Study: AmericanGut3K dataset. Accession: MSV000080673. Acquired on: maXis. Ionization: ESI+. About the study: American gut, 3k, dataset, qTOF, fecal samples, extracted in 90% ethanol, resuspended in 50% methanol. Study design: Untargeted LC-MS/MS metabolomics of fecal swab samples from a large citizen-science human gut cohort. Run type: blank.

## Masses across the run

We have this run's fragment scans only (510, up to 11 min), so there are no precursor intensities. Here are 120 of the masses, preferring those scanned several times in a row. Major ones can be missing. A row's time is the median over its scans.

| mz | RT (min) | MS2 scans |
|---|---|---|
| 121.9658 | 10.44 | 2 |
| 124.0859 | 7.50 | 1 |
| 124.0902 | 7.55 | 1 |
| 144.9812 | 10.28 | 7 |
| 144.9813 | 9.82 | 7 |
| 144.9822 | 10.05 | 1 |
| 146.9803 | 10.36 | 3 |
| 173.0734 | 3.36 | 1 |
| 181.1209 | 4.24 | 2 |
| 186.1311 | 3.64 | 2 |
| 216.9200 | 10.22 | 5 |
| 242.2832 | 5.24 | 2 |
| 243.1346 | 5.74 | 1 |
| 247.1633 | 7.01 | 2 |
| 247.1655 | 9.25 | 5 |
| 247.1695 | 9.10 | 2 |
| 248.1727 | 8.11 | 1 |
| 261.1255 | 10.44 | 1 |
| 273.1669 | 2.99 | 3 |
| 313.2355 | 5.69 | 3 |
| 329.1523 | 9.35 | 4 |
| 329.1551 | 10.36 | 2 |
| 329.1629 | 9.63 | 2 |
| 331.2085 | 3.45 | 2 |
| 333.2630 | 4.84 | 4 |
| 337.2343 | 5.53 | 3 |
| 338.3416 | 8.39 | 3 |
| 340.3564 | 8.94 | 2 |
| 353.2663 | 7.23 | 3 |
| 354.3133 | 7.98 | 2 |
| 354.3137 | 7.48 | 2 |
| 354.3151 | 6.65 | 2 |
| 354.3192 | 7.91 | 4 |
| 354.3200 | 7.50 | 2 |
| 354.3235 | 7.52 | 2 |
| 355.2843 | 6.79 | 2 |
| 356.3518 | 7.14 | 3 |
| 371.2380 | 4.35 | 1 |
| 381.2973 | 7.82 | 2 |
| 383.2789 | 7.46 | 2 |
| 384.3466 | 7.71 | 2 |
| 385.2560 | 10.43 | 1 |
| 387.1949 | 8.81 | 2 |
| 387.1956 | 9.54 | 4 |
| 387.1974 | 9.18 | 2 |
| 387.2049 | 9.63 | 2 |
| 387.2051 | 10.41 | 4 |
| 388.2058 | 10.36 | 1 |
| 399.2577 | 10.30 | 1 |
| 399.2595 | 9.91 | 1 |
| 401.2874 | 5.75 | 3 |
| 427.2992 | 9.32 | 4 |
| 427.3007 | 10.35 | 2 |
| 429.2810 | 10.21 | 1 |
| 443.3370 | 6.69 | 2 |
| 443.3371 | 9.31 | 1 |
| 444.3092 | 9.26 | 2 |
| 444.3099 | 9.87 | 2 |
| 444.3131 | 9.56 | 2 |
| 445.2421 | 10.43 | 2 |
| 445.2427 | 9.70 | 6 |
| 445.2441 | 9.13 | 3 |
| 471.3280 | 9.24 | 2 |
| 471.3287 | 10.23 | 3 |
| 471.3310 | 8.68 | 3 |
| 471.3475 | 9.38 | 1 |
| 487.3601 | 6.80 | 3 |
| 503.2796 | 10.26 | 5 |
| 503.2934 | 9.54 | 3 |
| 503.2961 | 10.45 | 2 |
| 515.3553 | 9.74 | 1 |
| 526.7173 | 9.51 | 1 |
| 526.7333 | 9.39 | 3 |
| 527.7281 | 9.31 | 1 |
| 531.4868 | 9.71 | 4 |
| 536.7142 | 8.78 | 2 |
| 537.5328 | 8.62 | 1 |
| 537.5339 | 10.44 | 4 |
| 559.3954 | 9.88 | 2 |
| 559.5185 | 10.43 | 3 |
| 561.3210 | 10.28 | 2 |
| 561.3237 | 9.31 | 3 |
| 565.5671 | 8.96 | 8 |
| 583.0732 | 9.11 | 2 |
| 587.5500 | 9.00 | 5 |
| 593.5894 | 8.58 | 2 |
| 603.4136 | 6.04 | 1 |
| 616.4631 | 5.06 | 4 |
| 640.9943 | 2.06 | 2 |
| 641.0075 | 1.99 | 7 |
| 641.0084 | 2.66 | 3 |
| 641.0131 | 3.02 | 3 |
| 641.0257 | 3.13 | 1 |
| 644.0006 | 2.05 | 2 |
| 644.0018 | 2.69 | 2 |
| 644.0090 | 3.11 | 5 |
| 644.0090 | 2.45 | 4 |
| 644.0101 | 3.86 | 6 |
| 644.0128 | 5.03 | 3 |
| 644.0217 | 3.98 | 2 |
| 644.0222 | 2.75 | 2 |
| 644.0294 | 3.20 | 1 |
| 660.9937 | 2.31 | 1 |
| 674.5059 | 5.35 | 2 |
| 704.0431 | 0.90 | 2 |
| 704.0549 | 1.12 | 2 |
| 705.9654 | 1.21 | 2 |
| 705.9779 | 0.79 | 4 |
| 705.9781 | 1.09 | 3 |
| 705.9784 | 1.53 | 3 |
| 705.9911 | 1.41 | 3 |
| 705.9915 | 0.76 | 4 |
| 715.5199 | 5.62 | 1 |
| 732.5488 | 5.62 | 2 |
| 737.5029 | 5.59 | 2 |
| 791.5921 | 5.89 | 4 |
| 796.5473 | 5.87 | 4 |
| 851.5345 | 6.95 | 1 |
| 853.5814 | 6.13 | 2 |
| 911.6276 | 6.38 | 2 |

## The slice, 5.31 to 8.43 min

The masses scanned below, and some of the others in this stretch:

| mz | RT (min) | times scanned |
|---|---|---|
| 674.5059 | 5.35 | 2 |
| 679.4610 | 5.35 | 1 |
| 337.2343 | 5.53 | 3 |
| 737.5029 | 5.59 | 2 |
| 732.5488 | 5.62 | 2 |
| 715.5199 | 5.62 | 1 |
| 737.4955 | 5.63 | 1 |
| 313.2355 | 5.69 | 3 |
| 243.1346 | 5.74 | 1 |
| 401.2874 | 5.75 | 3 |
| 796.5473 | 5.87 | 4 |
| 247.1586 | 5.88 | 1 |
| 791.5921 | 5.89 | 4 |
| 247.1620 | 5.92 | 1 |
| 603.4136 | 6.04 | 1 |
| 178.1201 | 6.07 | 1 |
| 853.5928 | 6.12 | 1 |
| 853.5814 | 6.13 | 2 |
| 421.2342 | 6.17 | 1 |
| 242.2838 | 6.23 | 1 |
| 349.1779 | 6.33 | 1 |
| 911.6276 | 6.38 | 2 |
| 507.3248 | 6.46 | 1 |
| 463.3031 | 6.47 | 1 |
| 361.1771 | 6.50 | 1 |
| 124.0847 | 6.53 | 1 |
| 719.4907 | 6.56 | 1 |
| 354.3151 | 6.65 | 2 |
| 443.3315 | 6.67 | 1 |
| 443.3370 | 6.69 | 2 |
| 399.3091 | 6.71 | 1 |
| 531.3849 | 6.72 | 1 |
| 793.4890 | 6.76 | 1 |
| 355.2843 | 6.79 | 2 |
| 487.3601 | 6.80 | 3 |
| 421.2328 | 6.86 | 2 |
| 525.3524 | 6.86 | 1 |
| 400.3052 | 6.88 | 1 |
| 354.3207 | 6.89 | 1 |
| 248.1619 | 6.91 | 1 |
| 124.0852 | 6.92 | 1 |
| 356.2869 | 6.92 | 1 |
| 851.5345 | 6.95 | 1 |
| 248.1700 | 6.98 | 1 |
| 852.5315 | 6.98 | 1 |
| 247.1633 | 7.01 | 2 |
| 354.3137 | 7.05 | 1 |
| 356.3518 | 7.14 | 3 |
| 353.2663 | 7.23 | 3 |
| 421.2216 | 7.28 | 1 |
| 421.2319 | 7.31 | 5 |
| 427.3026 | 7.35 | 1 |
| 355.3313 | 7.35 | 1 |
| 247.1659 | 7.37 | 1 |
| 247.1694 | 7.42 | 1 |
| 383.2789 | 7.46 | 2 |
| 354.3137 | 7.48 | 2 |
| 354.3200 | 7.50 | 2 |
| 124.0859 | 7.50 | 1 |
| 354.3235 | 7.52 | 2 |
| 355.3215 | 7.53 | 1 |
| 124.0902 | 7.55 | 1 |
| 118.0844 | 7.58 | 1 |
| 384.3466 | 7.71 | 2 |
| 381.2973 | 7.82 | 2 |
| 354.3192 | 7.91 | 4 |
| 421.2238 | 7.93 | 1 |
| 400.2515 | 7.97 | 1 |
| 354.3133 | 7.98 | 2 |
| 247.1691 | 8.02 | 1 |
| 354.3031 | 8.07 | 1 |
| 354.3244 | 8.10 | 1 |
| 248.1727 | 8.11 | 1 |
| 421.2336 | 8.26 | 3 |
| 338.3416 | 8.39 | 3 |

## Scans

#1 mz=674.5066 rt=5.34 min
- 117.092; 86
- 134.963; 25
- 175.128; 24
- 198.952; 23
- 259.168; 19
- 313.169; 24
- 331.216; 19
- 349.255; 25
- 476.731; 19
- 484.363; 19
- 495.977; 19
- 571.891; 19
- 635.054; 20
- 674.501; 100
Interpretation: Ion formula C33H72NO12+; adduct and structure open. A better scan would help confirm this.

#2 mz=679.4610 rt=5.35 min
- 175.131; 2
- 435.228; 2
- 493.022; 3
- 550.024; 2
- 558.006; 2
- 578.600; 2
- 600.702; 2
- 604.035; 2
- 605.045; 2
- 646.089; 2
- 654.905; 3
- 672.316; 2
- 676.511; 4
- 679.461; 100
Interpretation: Ion formula probably C33H68NaO12+. Another ion of the same compound would help confirm this.

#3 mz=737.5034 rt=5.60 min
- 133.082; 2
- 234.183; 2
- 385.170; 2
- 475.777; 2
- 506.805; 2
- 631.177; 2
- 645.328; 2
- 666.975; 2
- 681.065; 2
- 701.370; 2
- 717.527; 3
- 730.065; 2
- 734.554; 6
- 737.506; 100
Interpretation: Ion formula C36H74NaO13+; adduct and structure open. Another ion of the same compound would help confirm this.

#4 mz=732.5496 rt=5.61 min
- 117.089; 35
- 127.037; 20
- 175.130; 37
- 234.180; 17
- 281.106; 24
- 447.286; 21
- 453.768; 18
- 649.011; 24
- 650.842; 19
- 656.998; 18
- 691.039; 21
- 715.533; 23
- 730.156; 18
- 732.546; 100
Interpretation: Ion formula probably C36H78NO13+. A better scan would help confirm this. Some main peaks are unassigned, so the spectrum may be mixed.

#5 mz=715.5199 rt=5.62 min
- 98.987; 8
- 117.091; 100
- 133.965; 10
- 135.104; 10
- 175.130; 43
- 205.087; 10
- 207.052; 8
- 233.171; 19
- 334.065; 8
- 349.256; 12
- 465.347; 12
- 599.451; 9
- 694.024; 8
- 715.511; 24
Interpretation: Likely PPG (12), CC(O)COC(C)COC(C)COC(C)COC(C)COC(C)COC(C)COC(C)COC(C)COC(C)COC(C)COC(C)CO (C36H74O13, [M+H]+). (p = 0.83). Class: Organooxygen compounds.
Peak formulas, by exact mass: 117.091 = C6H13O2+; 349.256 = C18H37O6+; 599.451 = C34H63O8+; 715.511 = C36H75O13+ precursor
Ranked candidates for C36H74O13 [M+H]+: PPG (12), CC(O)COC(C)COC(C)COC(C)COC(C)COC(C)COC(C)COC(C)COC(C)COC(C)COC(C)COC(C)CO: 83%; something else: 17%

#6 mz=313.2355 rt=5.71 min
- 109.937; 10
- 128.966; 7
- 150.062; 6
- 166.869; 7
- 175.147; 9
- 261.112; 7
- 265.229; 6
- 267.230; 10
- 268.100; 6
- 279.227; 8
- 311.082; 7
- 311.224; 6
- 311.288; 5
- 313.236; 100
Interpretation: Ion formula probably C18H33O4+. A better scan would help confirm this.

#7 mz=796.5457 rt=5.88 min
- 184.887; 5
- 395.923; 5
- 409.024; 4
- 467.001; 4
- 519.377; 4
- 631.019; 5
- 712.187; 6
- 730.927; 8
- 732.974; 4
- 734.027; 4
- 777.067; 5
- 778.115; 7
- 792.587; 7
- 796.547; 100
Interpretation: Ion formula probably C42H80NNaO9P+. Another ion of the same compound would help confirm this.

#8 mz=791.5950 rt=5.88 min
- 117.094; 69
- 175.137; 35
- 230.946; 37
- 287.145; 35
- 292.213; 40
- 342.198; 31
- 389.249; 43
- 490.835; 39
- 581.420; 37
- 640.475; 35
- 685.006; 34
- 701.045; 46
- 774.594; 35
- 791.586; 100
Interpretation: Ion formula probably C42H84N2O9P+. A better scan would help confirm this.

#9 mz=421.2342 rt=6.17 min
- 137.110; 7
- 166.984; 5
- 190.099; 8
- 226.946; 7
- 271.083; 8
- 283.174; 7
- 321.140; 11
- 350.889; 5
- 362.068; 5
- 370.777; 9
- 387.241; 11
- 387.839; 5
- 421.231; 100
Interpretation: Ion formula probably C18H39NaO7P+. A better scan would help confirm this.

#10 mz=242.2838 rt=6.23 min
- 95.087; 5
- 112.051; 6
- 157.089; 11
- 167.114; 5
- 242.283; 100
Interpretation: Ion formula C16H36N+; adduct and structure open.

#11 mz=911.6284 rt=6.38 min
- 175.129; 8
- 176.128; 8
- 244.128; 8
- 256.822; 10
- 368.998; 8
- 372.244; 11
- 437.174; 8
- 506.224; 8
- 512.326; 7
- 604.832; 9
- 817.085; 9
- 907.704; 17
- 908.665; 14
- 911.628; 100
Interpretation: Ion formula probably C45H92NaO16+. Another ion of the same compound would help confirm this.

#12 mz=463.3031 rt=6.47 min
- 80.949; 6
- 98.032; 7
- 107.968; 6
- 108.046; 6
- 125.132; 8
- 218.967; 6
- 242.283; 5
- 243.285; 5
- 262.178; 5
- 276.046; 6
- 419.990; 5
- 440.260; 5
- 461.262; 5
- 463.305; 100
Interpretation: Ion formula probably C25H44NaO6+. Another ion of the same compound would help confirm this.

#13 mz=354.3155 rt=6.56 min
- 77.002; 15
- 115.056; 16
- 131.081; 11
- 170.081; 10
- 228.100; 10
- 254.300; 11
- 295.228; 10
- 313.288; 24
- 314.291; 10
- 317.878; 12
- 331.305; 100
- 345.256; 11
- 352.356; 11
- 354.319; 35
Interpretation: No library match. No confident formula. Low-mass fragments fit 131.081 C5H11N2O2+.

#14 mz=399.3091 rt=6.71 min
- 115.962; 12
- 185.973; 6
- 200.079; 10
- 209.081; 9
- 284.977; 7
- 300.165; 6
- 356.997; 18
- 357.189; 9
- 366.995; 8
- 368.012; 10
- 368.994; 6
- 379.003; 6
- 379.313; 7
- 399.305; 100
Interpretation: Ion formula probably C21H44NaO5+. Another ion of the same compound would help confirm this.

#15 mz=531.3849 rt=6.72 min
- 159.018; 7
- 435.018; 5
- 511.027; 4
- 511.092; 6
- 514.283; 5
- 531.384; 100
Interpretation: Ion formula probably C27H56NaO8+. Another ion of the same compound would help confirm this.

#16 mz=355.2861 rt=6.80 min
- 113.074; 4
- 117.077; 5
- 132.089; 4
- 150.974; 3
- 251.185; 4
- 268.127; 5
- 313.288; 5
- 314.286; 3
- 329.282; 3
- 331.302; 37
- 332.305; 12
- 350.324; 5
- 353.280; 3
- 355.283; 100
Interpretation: Ion formula C21H39O4+; adduct and structure open. A better scan would help confirm this.

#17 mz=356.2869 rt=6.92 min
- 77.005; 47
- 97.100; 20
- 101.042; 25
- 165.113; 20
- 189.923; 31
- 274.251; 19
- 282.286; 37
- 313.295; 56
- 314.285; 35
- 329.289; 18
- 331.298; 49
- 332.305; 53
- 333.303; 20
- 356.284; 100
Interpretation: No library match. No confident formula. Neutral losses: C2H2O3 to 282.286. Low-mass fragments fit 97.100 C7H13+.

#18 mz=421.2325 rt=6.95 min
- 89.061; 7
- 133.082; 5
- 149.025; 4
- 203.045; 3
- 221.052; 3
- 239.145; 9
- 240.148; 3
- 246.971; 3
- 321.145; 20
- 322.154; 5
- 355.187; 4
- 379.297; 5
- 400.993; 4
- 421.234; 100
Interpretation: Likely Tri(butoxyethyl)phosphate, CCCCOCCOP(=O)(OCCOCCCC)OCCOCCCC (C18H39O7P, [M+Na]+).

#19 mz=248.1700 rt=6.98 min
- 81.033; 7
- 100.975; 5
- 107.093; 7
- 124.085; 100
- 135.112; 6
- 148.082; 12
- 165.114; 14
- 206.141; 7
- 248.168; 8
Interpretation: Ion formula probably C12H19N6+. The selected precursor is its M+1 isotope peak.

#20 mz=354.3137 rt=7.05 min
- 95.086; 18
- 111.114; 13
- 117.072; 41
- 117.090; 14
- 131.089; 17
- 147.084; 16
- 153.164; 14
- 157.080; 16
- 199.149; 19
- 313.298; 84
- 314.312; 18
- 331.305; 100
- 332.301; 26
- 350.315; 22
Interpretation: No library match. No confident formula. Low-mass fragments fit 153.164 C11H21+, 95.086 C7H11+.

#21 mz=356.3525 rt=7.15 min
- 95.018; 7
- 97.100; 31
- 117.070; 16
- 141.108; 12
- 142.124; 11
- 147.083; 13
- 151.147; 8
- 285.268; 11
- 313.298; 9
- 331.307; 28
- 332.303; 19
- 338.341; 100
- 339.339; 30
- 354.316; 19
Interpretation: Likely formula C22H45NO2 ([M+H]+, ion C22H46NO2+).

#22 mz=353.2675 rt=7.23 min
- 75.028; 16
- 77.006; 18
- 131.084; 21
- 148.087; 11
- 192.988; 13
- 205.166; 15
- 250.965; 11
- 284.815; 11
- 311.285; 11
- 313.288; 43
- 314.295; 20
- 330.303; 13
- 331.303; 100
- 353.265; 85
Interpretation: Ion formula probably C19H38NaO4+. Another ion of the same compound would help confirm this. Some main peaks are unassigned, so the spectrum may be mixed.

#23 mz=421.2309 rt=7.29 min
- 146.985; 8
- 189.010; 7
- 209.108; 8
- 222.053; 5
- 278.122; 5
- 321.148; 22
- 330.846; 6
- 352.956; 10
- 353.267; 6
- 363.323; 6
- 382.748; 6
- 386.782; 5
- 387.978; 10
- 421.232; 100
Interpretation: Ion formula C18H39NaO7P+; adduct and structure open. A better scan would help confirm this.

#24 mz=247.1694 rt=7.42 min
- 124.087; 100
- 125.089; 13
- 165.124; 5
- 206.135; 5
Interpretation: Ion formula probably C16H23O2+. A better scan would help confirm this. Some main peaks are unassigned, so the spectrum may be mixed.

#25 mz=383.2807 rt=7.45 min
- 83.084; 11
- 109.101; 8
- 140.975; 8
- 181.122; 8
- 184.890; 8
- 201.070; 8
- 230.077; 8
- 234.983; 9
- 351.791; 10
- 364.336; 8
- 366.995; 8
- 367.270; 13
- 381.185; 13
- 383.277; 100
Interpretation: Ion formula probably C22H39O5+. A better scan would help confirm this.

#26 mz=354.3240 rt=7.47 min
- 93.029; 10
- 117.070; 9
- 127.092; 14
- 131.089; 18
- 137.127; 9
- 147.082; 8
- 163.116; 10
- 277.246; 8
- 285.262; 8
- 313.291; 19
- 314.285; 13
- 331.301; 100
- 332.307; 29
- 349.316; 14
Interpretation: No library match. No confident formula. Low-mass fragments fit 117.070 C9H9+.

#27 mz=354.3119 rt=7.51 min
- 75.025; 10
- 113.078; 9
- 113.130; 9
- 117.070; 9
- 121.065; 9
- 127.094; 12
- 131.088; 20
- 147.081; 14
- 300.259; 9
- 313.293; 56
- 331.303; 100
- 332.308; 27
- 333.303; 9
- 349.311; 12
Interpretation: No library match. No confident formula. Low-mass fragments fit 121.065 C8H9O+, 117.070 C9H9+.

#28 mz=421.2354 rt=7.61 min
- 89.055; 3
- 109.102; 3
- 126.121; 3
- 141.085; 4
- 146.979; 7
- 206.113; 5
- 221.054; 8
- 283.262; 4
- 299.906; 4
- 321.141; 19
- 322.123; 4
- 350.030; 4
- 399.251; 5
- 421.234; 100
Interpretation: Ion formula probably C18H39NaO7P+. A better scan would help confirm this.

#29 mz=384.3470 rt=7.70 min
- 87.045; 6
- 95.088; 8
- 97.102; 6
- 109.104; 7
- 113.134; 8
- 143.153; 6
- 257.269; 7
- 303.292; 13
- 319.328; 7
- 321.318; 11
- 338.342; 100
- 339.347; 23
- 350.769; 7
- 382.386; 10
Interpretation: Likely formula C23H45NO3 ([M+H]+, ion C23H46NO3+). (p = 0.81).
Peak formulas, by exact mass: 87.045 = C4H7O2+; 97.102 = C7H13+; 303.292 = C21H37N+•; 338.342 = C22H44NO+ loss of CH2O2

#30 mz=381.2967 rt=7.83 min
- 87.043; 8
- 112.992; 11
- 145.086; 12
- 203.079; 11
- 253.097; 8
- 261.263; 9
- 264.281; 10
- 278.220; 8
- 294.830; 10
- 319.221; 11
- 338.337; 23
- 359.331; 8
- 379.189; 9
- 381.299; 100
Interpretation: Ion formula probably C21H42NaO4+. A better scan would help confirm this.

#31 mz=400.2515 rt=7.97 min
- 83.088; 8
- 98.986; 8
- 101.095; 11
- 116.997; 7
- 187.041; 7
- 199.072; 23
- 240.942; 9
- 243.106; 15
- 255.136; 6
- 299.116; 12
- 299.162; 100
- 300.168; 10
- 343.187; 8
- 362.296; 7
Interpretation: Likely Tri(butoxyethyl)phosphate, CCCCOCCOP(=O)(OCCOCCCC)OCCOCCCC (C18H39O7P, [M+H]+). The selected precursor is its M+1 isotope peak. (p = 0.73)

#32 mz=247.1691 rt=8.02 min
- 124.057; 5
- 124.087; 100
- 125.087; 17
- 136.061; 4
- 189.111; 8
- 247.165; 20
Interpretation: Possibly a dimer of the ion at 124.087. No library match. Tentative formulas, best first: C16H23O2+, score 0.13.

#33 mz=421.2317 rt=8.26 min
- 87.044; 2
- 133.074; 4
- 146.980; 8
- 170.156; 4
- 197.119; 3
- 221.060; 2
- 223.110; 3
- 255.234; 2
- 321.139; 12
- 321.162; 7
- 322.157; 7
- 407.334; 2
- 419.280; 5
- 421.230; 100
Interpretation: Ion formula probably C18H39NaO7P+.

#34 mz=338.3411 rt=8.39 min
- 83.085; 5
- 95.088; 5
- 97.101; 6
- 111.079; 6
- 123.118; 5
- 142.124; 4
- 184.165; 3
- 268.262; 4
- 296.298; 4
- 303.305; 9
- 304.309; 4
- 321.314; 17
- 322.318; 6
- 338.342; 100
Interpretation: A weak lead: FA 22:1 amide, C22H43NO, [M+H]+. (p = 0.56).
Peak formulas, by exact mass: 83.085 = C6H11+; 97.101 = C7H13+; 268.262 = C17H34NO+ loss of C5H10; 303.305 = C22H39+ loss of H2O + NH3; 321.314 = C22H41O+ loss of NH3; 338.342 = C22H44NO+ precursor

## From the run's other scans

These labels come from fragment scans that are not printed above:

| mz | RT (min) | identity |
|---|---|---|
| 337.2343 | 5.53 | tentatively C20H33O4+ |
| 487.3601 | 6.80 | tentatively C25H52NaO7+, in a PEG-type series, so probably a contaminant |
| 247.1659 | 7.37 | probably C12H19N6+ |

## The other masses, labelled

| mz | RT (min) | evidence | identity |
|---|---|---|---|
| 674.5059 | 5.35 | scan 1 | probably C33H72NO12+ |
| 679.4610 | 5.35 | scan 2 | tentatively C33H68NaO12+ |
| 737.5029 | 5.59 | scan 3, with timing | probably [M+Na]+ of the molecule that gives 715.5199 (likely PPG (12)), usually a lab contaminant |
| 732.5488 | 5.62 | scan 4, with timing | probably [M+NH4]+ of the molecule that gives 715.5199 (likely PPG (12)), usually a lab contaminant |
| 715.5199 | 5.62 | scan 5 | likely PPG (12), C36H74O13 [M+H]+, usually a lab contaminant |
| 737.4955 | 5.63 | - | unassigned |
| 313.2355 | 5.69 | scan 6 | tentatively C18H33O4+ |
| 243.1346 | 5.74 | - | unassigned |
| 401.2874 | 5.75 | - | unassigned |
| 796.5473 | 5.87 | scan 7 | tentatively C42H80NNaO9P+ |
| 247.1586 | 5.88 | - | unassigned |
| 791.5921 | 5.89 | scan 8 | tentatively C42H84N2O9P+ |
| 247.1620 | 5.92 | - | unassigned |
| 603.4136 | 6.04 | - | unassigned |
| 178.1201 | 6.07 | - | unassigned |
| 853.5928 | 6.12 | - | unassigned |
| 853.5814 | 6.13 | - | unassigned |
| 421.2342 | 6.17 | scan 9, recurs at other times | tentatively C18H39NaO7P+ (perhaps background, or a peak's tail) |
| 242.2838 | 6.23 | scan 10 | probably C16H36N+ |
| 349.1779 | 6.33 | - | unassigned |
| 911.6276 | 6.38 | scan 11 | tentatively C45H92NaO16+ |
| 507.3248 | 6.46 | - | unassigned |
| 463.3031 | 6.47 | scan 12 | tentatively C25H44NaO6+ |
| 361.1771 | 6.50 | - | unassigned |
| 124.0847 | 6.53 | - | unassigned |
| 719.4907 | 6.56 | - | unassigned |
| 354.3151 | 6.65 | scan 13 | unassigned |
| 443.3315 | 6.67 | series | probably a PEG-type polymer or detergent, one of a series 44.026 Da apart in neutral mass |
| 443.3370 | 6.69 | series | probably a PEG-type polymer or detergent, one of a series 44.026 Da apart in neutral mass |
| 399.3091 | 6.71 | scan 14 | tentatively C21H44NaO5+, in a PEG-type series, so probably a contaminant |
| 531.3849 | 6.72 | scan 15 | tentatively C27H56NaO8+, in a PEG-type series, so probably a contaminant |
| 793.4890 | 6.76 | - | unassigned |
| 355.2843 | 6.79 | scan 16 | probably C21H39O4+, in a PEG-type series, so probably a contaminant |
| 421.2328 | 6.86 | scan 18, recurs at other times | likely Tri(butoxyethyl)phosphate, C18H39O7P [M+Na]+, usually a lab contaminant (perhaps background, or a peak's tail) |
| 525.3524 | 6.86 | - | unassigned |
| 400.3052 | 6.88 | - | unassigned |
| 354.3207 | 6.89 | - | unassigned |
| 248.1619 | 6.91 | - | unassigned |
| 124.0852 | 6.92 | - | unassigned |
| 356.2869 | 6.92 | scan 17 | unassigned |
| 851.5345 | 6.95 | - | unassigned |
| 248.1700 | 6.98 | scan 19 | perhaps an isotope peak of C12H19N6+ |
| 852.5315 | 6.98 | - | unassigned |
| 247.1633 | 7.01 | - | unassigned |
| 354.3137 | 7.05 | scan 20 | unassigned |
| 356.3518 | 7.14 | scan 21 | probably C22H45NO2 [M+H]+ |
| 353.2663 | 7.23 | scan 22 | tentatively C19H38NaO4+ (the spectrum may be mixed) |
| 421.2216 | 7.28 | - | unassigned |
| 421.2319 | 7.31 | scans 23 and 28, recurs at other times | probably C18H39NaO7P+ (perhaps background, or a peak's tail) |
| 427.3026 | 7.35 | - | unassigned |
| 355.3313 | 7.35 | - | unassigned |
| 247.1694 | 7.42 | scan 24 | tentatively C16H23O2+ (the spectrum may be mixed) |
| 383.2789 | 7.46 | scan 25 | tentatively C22H39O5+ |
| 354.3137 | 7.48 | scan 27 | unassigned |
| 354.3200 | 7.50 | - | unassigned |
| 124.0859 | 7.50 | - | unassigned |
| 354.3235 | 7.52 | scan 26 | unassigned |
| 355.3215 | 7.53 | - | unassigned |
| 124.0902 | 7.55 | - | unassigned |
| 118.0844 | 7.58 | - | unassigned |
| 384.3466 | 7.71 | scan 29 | probably C23H45NO3 [M+H]+ |
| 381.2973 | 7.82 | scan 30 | tentatively C21H42NaO4+ |
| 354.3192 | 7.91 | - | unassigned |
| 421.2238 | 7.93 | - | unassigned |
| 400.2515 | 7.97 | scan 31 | perhaps an isotope peak of C18H40O7P+ |
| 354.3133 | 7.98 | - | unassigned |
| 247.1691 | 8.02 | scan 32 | unassigned |
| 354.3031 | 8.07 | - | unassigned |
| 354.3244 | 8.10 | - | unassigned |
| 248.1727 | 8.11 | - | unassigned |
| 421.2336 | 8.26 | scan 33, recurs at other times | tentatively C18H39NaO7P+ (perhaps background, or a peak's tail) |
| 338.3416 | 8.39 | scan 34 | tentatively FA 22:1 amide, C22H43NO [M+H]+, usually a lab contaminant |

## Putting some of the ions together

- At 5.62 min, 3 masses probably come from one molecule, likely PPG (12) (C36H74O13), usually a lab contaminant: 715.5199 [M+H]+, 737.5029 [M+Na]+ and 732.5488 [M+NH4]+.